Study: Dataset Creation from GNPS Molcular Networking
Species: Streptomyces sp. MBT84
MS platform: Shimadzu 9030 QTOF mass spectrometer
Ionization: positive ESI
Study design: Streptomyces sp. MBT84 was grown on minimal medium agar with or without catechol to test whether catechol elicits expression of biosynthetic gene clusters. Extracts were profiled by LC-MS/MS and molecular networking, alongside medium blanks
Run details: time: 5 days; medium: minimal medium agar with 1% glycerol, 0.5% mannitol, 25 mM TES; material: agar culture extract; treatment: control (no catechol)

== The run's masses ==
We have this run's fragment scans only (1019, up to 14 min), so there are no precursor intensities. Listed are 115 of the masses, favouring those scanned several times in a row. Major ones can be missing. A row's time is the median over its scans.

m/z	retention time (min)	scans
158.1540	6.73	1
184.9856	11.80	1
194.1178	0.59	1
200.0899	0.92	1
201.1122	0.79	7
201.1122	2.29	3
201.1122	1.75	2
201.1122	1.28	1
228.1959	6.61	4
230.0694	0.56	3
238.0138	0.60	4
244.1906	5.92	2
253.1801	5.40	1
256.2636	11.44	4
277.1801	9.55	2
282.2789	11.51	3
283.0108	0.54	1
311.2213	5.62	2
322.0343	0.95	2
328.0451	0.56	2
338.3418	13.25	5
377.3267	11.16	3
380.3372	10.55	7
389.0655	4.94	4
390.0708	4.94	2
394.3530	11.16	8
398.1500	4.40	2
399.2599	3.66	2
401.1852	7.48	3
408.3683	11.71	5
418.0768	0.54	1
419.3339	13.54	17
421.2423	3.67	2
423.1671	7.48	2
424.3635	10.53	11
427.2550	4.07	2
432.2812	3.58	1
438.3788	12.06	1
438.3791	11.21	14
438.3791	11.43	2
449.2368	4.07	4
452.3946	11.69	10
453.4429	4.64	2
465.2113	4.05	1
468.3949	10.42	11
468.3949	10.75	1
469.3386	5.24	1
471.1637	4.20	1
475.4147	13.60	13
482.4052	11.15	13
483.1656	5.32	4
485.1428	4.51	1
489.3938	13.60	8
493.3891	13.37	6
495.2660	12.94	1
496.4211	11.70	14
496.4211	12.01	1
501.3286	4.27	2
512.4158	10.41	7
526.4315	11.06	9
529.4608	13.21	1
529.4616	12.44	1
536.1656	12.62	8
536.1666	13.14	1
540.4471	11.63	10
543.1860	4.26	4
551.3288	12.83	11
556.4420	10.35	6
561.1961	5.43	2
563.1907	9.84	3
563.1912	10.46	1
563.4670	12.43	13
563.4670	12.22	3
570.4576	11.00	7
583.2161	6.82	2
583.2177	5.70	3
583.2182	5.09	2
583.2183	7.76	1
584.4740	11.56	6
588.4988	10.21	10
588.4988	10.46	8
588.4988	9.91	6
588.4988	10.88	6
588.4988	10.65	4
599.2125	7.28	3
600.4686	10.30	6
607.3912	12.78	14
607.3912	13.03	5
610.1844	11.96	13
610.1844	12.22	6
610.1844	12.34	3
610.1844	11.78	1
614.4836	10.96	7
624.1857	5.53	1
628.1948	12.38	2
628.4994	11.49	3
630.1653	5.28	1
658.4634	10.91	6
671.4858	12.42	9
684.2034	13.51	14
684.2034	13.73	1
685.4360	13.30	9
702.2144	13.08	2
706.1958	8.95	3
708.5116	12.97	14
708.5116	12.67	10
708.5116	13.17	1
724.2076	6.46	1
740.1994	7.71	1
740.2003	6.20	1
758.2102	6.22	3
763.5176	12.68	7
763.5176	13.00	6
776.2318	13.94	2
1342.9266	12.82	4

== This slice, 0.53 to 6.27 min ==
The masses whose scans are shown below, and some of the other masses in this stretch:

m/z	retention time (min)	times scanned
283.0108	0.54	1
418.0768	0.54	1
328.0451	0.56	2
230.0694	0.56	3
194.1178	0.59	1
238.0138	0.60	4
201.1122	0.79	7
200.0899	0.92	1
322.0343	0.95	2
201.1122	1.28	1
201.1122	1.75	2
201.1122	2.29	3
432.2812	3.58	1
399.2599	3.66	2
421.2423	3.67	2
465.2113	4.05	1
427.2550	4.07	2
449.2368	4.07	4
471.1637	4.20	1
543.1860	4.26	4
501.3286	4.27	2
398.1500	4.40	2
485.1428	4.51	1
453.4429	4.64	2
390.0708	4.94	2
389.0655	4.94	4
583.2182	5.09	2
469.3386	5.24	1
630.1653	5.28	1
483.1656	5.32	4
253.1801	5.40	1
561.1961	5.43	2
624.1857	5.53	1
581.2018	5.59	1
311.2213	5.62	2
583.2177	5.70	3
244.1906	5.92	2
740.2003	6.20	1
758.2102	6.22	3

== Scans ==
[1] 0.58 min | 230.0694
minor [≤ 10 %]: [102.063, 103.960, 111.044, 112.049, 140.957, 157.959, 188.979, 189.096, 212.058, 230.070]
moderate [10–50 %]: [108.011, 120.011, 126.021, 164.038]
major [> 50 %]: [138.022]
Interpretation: [M+H]+, C6H15NO6S, C(CNC(CO)(CO)CO)S(=O)(=O)O, TES [level 2]. Compound class: Organic acids and derivatives / Organic sulfonic acids and derivatives.
Peaks:
  108.011 = C2H6NO2S+ (loss of C4H10O4)
  120.011 = C3H6NO2S+
  126.021 = C2H8NO3S+ (loss of C4H8O3)
  138.022 = C3H8NO3S+ (loss of C3H8O3)
  164.038 = C5H10NO3S+
  212.058 = C6H14NO5S+ (loss of H2O)
  230.070 = precursor

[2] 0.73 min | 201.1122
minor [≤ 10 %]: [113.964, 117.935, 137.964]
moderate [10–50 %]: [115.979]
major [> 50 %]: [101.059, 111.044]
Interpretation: Ion formula C10H17O4+; adduct and structure open. (p = 0.99).
Peaks:
  101.059 = C5H9O2+ (loss of C5H8O2)
  111.044 = C6H7O2+ (loss of C4H10O2)

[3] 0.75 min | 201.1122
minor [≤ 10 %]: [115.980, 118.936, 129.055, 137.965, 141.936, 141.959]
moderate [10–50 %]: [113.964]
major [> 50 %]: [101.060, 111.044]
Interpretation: Ion formula C10H17O4+; adduct and structure open. (p = 1.00).
Peaks:
  101.060 = C5H9O2+ (loss of C5H8O2)
  111.044 = C6H7O2+ (loss of C4H10O2)
  129.055 = C6H9O3+ (loss of C4H8O)

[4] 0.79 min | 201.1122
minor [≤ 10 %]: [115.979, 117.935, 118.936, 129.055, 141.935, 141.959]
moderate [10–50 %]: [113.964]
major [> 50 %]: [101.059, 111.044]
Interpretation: Ion formula C10H17O4+; adduct and structure open. (p = 1.00).
Peaks:
  101.059 = C5H9O2+ (loss of C5H8O2)
  111.044 = C6H7O2+ (loss of C4H10O2)
  129.055 = C6H9O3+ (loss of C4H8O)

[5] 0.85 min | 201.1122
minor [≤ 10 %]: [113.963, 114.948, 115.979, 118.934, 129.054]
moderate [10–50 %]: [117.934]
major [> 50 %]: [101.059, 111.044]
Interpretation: Ion formula C10H17O4+; adduct and structure open. (p = 1.00).
Peaks:
  101.059 = C5H9O2+ (loss of C5H8O2)
  111.044 = C6H7O2+ (loss of C4H10O2)
  129.054 = C6H9O3+ (loss of C4H8O)

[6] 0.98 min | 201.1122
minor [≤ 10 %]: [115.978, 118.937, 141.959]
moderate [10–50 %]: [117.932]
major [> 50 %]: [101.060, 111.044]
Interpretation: Ion formula C10H17O4+; adduct and structure open. (p = 0.99).
Peaks:
  101.060 = C5H9O2+ (loss of C5H8O2)
  111.044 = C6H7O2+ (loss of C4H10O2)

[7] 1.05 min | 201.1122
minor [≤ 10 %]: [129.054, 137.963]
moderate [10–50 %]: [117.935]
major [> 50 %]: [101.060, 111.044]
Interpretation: Ion formula C10H17O4+; adduct and structure open. (p = 0.99).
Peaks:
  101.060 = C5H9O2+ (loss of C5H8O2)
  111.044 = C6H7O2+ (loss of C4H10O2)
  129.054 = C6H9O3+ (loss of C4H8O)

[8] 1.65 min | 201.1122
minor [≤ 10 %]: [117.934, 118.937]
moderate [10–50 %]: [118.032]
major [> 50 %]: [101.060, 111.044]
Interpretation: Ion formula C10H17O4+; adduct and structure open. (p = 0.99).
Peaks:
  101.060 = C5H9O2+ (loss of C5H8O2)
  111.044 = C6H7O2+ (loss of C4H10O2)

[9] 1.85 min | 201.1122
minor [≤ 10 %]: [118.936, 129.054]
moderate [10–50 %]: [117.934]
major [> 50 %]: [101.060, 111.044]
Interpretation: Ion formula C10H17O4+; adduct and structure open. (p = 0.99).
Peaks:
  101.060 = C5H9O2+ (loss of C5H8O2)
  111.044 = C6H7O2+ (loss of C4H10O2)
  129.054 = C6H9O3+ (loss of C4H8O)

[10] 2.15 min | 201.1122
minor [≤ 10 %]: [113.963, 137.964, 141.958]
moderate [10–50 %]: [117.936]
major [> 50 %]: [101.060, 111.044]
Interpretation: Ion formula C10H17O4+; adduct and structure open. (p = 0.99).
Peaks:
  101.060 = C5H9O2+ (loss of C5H8O2)
  111.044 = C6H7O2+ (loss of C4H10O2)

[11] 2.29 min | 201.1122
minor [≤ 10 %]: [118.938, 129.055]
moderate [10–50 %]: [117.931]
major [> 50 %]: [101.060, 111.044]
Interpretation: Ion formula C10H17O4+; adduct and structure open. (p = 0.99).
Peaks:
  101.060 = C5H9O2+ (loss of C5H8O2)
  111.044 = C6H7O2+ (loss of C4H10O2)
  129.055 = C6H9O3+ (loss of C4H8O)

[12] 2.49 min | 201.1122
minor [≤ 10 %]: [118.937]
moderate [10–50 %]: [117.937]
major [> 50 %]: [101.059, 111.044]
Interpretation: Ion formula C10H17O4+; adduct and structure open. (p = 0.99).
Peaks:
  101.059 = C5H9O2+ (loss of C5H8O2)
  111.044 = C6H7O2+ (loss of C4H10O2)

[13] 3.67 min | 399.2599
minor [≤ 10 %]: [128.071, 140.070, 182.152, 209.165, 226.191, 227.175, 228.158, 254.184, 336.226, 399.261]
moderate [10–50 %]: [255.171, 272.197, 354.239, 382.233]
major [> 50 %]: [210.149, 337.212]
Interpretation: C19H35N4O5+; most likely C19H34N4O5 as [M+H]+. No structure assigned. (p = 0.88). Class: Carboxylic acids and derivatives.
Peaks:
  128.071 = C6H10NO2+
  209.165 = C12H21N2O+ (loss of C7H14N2O4)
  210.149 = C12H20NO2+ (loss of C7H15N3O3)
  227.175 = C12H23N2O2+ (loss of C7H12N2O3)
  255.171 = C13H23N2O3+ (loss of C6H12N2O2)
  272.197 = C13H26N3O3+ (loss of C6H9NO2)
  337.212 = C18H29N2O4+ (loss of CH6N2O)
  354.239 = C18H32N3O4+ (loss of CH3NO)
  382.233 = C19H32N3O5+ (loss of NH3)
  399.261 = precursor

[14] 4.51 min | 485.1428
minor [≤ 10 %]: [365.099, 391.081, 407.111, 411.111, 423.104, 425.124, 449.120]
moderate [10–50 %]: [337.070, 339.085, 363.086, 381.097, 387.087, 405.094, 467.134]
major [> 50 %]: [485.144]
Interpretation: Ion formula C25H25O10+; adduct and structure open. (p = 1.00).
Peaks:
  337.070 = C19H13O6+ (loss of C6H12O4)
  339.085 = C19H15O6+ (loss of C6H10O4)
  363.086 = C21H15O6+ (loss of C4H10O4)
  381.097 = C21H17O7+ (loss of C4H8O3)
  387.087 = C23H15O6+
  391.081 = C22H15O7+
  407.111 = C23H19O7+ (loss of C2H6O3)
  425.124 = C23H21O8+ (loss of C2H4O2)
  467.134 = C25H23O9+ (loss of H2O)
  485.144 = precursor

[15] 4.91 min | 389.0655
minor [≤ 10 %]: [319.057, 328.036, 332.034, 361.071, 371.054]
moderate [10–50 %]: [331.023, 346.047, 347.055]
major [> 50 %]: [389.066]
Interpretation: C22H13O7+; most likely C22H12O7 as [M+H]+. No structure assigned. (p = 0.89).
Peaks:
  347.055 = C20H11O6+ (loss of C2H2O)
  361.071 = C21H13O6+ (loss of CO)
  389.066 = precursor

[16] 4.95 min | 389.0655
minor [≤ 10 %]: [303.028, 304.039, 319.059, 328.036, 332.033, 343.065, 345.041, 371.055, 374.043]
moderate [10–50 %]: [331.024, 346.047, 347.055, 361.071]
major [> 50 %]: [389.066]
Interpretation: Ion formula C22H13O7+; adduct and structure open. (p = 0.98).
Peaks:
  319.059 = C19H11O5+ (loss of C3H2O2)
  347.055 = C20H11O6+ (loss of C2H2O)
  361.071 = C21H13O6+ (loss of CO)
  389.066 = precursor

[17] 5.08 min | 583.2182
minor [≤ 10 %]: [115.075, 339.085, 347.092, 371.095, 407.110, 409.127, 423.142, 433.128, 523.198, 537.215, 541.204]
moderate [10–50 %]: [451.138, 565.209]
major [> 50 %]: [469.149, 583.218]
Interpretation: C31H35O11+; most likely C31H34O11 as [M+H]+. No structure assigned. (p = 0.93).
Peaks:
  115.075 = C6H11O2+
  347.092 = C21H15O5+
  423.142 = C24H23O7+ (loss of C7H12O4)
  433.128 = C25H21O7+ (loss of C6H14O4)
  451.138 = C25H23O8+ (loss of C6H12O3)
  469.149 = C25H25O9+ (loss of C6H10O2)
  565.209 = C31H33O10+ (loss of H2O)
  583.218 = precursor

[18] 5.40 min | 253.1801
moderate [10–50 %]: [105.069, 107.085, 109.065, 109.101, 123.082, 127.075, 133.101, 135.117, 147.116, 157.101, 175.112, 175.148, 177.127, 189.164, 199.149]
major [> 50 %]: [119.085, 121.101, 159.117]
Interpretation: C15H25O3+; most likely C15H24O3 as [M+H]+. No structure assigned. (p = 0.90).
Structure candidates for C15H24O3 [M+H]+, most likely first:
  15% tricinonoic acid, C=C(C=CC(CCC(C)=O)C(C)C)CCC(=O)O
  8% 7-methylidene-10-oxo-4-propan-2-ylundec-5-enoic acid, C=C(C=CC(CCC(=O)O)C(C)C)CCC(C)=O
  77% something else
Peaks:
  105.069 = C8H9+ (loss of C7H16O3)
  107.085 = C8H11+ (loss of C7H14O3)
  109.065 = C7H9O+ (loss of C8H16O2)
  109.101 = C8H13+ (loss of C7H12O3)
  119.085 = C9H11+ (loss of C6H14O3)
  121.101 = C9H13+ (loss of C6H12O3)
  127.075 = C7H11O2+ (loss of C8H14O)
  133.101 = C10H13+ (loss of C5H12O3)
  135.117 = C10H15+ (loss of C5H10O3)
  147.116 = C11H15+ (loss of C4H10O3)
  157.101 = C12H13+
  159.117 = C12H15+
  175.112 = C12H15O+
  175.148 = C13H19+ (loss of C2H6O3)
  177.127 = C12H17O+ (loss of C3H8O2)
  189.164 = C14H21+ (loss of CH2O2 + H2O)
  199.149 = C15H19+ (loss of 3 H2O)

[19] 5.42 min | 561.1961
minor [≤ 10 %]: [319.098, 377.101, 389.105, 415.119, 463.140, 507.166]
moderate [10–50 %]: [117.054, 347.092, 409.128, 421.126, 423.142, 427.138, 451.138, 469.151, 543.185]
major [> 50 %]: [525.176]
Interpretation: C28H33O12+; most likely C28H32O12 as [M+H]+. No structure assigned. (p = 0.99).
Peaks:
  117.054 = C5H9O3+
  409.128 = C23H21O7+ (loss of C5H12O5)
  423.142 = C24H23O7+ (loss of C4H10O5)
  427.138 = C23H23O8+ (loss of C5H10O4)
  451.138 = C25H23O8+
  463.140 = C26H23O8+
  507.166 = C28H27O9+ (loss of 3 H2O)
  525.176 = C28H29O10+ (loss of 2 H2O)
  543.185 = C28H31O11+ (loss of H2O)

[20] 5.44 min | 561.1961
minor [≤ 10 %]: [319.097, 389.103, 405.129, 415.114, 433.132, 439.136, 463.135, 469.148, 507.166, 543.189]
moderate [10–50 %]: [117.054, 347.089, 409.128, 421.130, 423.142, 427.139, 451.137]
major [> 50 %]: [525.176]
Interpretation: C28H33O12+; most likely C28H32O12 as [M+H]+. No structure assigned. (p = 0.99).
Peaks:
  117.054 = C5H9O3+
  409.128 = C23H21O7+ (loss of C5H12O5)
  423.142 = C24H23O7+ (loss of C4H10O5)
  427.139 = C23H23O8+ (loss of C5H10O4)
  433.132 = C18H25O12+ (loss of C10H8)
  451.137 = C25H23O8+
  469.148 = C25H25O9+ (loss of C3H8O3)
  507.166 = C28H27O9+ (loss of 3 H2O)
  525.176 = C28H29O10+ (loss of 2 H2O)

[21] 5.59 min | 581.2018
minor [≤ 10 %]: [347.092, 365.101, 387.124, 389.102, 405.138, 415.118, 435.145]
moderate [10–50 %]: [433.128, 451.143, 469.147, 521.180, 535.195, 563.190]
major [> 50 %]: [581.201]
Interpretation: Ion formula C31H33O11+; adduct and structure open. Another ion of the same compound would help confirm this. (p = 0.97).
Peaks:
  347.092 = C21H15O5+
  365.101 = C21H17O6+
  387.124 = C24H19O5+ (loss of C7H14O6)
  389.102 = C23H17O6+ (loss of C8H16O5)
  405.138 = C17H25O11+ (loss of C14H8)
  415.118 = C25H19O6+ (loss of C6H14O5)
  433.128 = C25H21O7+ (loss of C6H12O4)
  435.145 = C25H23O7+ (loss of C6H10O4)
  521.180 = C29H29O9+ (loss of C2H4O2)
  535.195 = C30H31O9+ (loss of CH2O2)
  563.190 = C31H31O10+ (loss of H2O)
  581.201 = precursor

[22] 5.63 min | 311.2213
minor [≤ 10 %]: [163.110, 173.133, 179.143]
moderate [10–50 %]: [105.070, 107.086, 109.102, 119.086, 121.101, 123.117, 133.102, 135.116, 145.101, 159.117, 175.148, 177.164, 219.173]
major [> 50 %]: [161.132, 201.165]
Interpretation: Ion formula C18H31O4+; adduct and structure open. (p = 0.99).
Peaks:
  105.070 = C8H9+
  107.086 = C8H11+
  109.102 = C8H13+
  119.086 = C9H11+ (loss of C9H20O4)
  121.101 = C9H13+ (loss of C9H18O4)
  123.117 = C9H15+ (loss of C9H16O4)
  133.102 = C10H13+ (loss of C8H18O4)
  135.116 = C10H15+ (loss of C8H16O4)
  145.101 = C11H13+
  159.117 = C12H15+
  161.132 = C12H17+ (loss of C6H14O4)
  175.148 = C13H19+ (loss of C5H12O4)
  177.164 = C13H21+ (loss of C5H10O4)
  179.143 = C12H19O+ (loss of C6H12O3)
  201.165 = C15H21+

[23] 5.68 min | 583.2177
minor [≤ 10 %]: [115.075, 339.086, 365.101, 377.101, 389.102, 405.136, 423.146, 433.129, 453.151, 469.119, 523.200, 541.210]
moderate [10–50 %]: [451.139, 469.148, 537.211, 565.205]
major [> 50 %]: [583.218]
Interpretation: C31H35O11+; most likely C31H34O11 as [M+H]+. No structure assigned. (p = 0.93).
Peaks:
  115.075 = C6H11O2+
  365.101 = C21H17O6+
  377.101 = C22H17O6+
  389.102 = C23H17O6+ (loss of C8H18O5)
  433.129 = C25H21O7+ (loss of C6H14O4)
  451.139 = C25H23O8+ (loss of C6H12O3)
  469.148 = C25H25O9+ (loss of C6H10O2)
  537.211 = C30H33O9+ (loss of CH2O2)
  565.205 = C31H33O10+ (loss of H2O)
  583.218 = precursor

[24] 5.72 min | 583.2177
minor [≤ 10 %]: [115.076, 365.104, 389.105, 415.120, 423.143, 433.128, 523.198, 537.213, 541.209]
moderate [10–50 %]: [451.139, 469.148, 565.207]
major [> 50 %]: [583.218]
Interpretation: C31H35O11+; most likely C31H34O11 as [M+H]+. No structure assigned. (p = 0.93).
Peaks:
  115.076 = C6H11O2+
  423.143 = C24H23O7+ (loss of C7H12O4)
  433.128 = C25H21O7+ (loss of C6H14O4)
  451.139 = C25H23O8+ (loss of C6H12O3)
  469.148 = C25H25O9+ (loss of C6H10O2)
  523.198 = C29H31O9+ (loss of C2H4O2)
  537.213 = C30H33O9+ (loss of CH2O2)
  565.207 = C31H33O10+ (loss of H2O)
  583.218 = precursor

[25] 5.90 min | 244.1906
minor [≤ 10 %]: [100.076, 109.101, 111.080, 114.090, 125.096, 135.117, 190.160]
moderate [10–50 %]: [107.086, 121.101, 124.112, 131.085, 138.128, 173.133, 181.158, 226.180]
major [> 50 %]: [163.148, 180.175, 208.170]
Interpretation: C13H26NO3+; most likely C13H25NO3 as [M+H]+. No structure assigned. (p = 1.00). Class: Fatty Acyls.
Structure candidates for C13H25NO3 [M+H]+, most likely first:
  18% 13-amino-13-oxotridecanoic acid, NC(=O)CCCCCCCCCCCC(=O)O (in silico)
  3% 12-(methylamino)-12-oxododecanoic acid, CNC(=O)CCCCCCCCCCC(=O)O
  79% something else
Peaks:
  100.076 = C5H10NO+ (loss of C8H16O2)
  107.086 = C8H11+
  109.101 = C8H13+ (loss of C5H13NO3)
  111.080 = C7H11O+ (loss of C6H15NO2)
  121.101 = C9H13+
  124.112 = C8H14N+ (loss of C5H12O3)
  125.096 = C8H13O+ (loss of C5H13NO2)
  131.085 = C10H11+
  135.117 = C10H15+
  138.128 = C9H16N+ (loss of C4H10O3)
  163.148 = C12H19+
  173.133 = C13H17+
  180.175 = C12H22N+ (loss of CH2O2 + H2O)
  181.158 = C12H21O+ (loss of CH5NO2)
  190.160 = C13H20N+ (loss of 3 H2O)
  208.170 = C13H22NO+ (loss of 2 H2O)
  226.180 = C13H24NO2+ (loss of H2O)

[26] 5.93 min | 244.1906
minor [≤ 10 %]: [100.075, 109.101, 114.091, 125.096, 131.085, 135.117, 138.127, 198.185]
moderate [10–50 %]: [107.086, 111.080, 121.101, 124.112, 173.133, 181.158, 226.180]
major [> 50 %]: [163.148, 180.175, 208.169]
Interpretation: C13H26NO3+; most likely C13H25NO3 as [M+H]+. No structure assigned. (p = 1.00). Class: Fatty Acyls.
Structure candidates for C13H25NO3 [M+H]+, most likely first:
  18% 13-amino-13-oxotridecanoic acid, NC(=O)CCCCCCCCCCCC(=O)O (in silico)
  3% 12-(methylamino)-12-oxododecanoic acid, CNC(=O)CCCCCCCCCCC(=O)O
  79% something else
Peaks:
  100.075 = C5H10NO+ (loss of C8H16O2)
  107.086 = C8H11+
  109.101 = C8H13+ (loss of C5H13NO3)
  111.080 = C7H11O+ (loss of C6H15NO2)
  114.091 = C6H12NO+ (loss of C7H14O2)
  121.101 = C9H13+
  124.112 = C8H14N+ (loss of C5H12O3)
  125.096 = C8H13O+ (loss of C5H13NO2)
  131.085 = C10H11+
  135.117 = C10H15+
  138.127 = C9H16N+ (loss of C4H10O3)
  163.148 = C12H19+
  173.133 = C13H17+
  180.175 = C12H22N+ (loss of CH2O2 + H2O)
  181.158 = C12H21O+ (loss of CH5NO2)
  198.185 = C12H24NO+ (loss of CH2O2)
  208.169 = C13H22NO+ (loss of 2 H2O)
  226.180 = C13H24NO2+ (loss of H2O)

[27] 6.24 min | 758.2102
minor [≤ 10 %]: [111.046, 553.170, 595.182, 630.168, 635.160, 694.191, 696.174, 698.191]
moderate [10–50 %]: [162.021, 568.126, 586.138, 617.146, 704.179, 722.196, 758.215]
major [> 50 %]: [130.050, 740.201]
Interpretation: Level 4: C37H31F3N7O6P | [M+H]+.
Peaks:
  111.046 = C3H8FO3+
  130.050 = C5H8NO3+
  696.174 = C35H26F3N7O4P+ (loss of C2H6O2)
  698.191 = C35H28F3N7O4P+ (loss of C2H4O2)
  704.179 = C37H26F3N7O3P+ (loss of 3 H2O)
  740.201 = C37H30F3N7O5P+ (loss of H2O)
  758.215 = precursor

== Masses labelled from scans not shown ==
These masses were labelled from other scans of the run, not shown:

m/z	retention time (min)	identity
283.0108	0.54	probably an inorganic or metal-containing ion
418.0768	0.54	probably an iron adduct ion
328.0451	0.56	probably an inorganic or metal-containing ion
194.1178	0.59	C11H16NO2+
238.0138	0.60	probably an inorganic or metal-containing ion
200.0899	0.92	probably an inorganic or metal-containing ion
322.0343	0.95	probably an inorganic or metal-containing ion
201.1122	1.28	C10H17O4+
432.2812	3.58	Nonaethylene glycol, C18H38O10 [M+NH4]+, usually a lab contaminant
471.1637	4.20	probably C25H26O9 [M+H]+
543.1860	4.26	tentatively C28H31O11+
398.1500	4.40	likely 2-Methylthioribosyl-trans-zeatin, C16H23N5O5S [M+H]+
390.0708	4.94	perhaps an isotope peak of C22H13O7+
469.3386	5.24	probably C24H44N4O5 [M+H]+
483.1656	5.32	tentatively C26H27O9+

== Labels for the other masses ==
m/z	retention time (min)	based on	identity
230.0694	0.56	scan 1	putatively TES, C6H15NO6S [M+H]+, usually a lab contaminant
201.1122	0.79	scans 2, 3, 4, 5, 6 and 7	C10H17O4+
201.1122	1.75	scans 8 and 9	C10H17O4+
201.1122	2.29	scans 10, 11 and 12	C10H17O4+
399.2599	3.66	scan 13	probably C19H34N4O5 [M+H]+
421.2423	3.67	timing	probably [M+Na]+ of the molecule that gives 399.2599 (C19H34N4O5)
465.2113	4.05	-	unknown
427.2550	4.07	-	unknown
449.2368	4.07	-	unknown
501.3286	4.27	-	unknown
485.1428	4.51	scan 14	C25H25O10+
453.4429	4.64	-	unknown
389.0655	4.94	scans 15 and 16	probably C22H12O7 [M+H]+
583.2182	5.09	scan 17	probably C31H34O11 [M+H]+
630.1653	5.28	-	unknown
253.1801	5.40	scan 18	probably C15H24O3 [M+H]+
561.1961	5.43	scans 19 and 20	probably C28H32O12 [M+H]+
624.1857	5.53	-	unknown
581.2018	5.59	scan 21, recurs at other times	probably C31H33O11+ (perhaps background, or a peak's tail)
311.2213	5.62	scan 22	C18H31O4+
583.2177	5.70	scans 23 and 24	probably C31H34O11 [M+H]+
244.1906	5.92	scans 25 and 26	probably C13H25NO3 [M+H]+
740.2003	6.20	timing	probably [M+H-H2O]+ of the molecule that gives 758.2102 (C37H31F3N7O6P)
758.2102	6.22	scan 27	probably C37H31F3N7O6P [M+H]+

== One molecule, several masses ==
- At 3.66 min, 2 masses probably come from one molecule, C19H34N4O5: 399.2599 [M+H]+ and 421.2423 [M+Na]+.
- At 6.22 min, 2 masses probably come from one molecule, C37H31F3N7O6P: 758.2102 [M+H]+ and 740.2003 [M+H-H2O]+.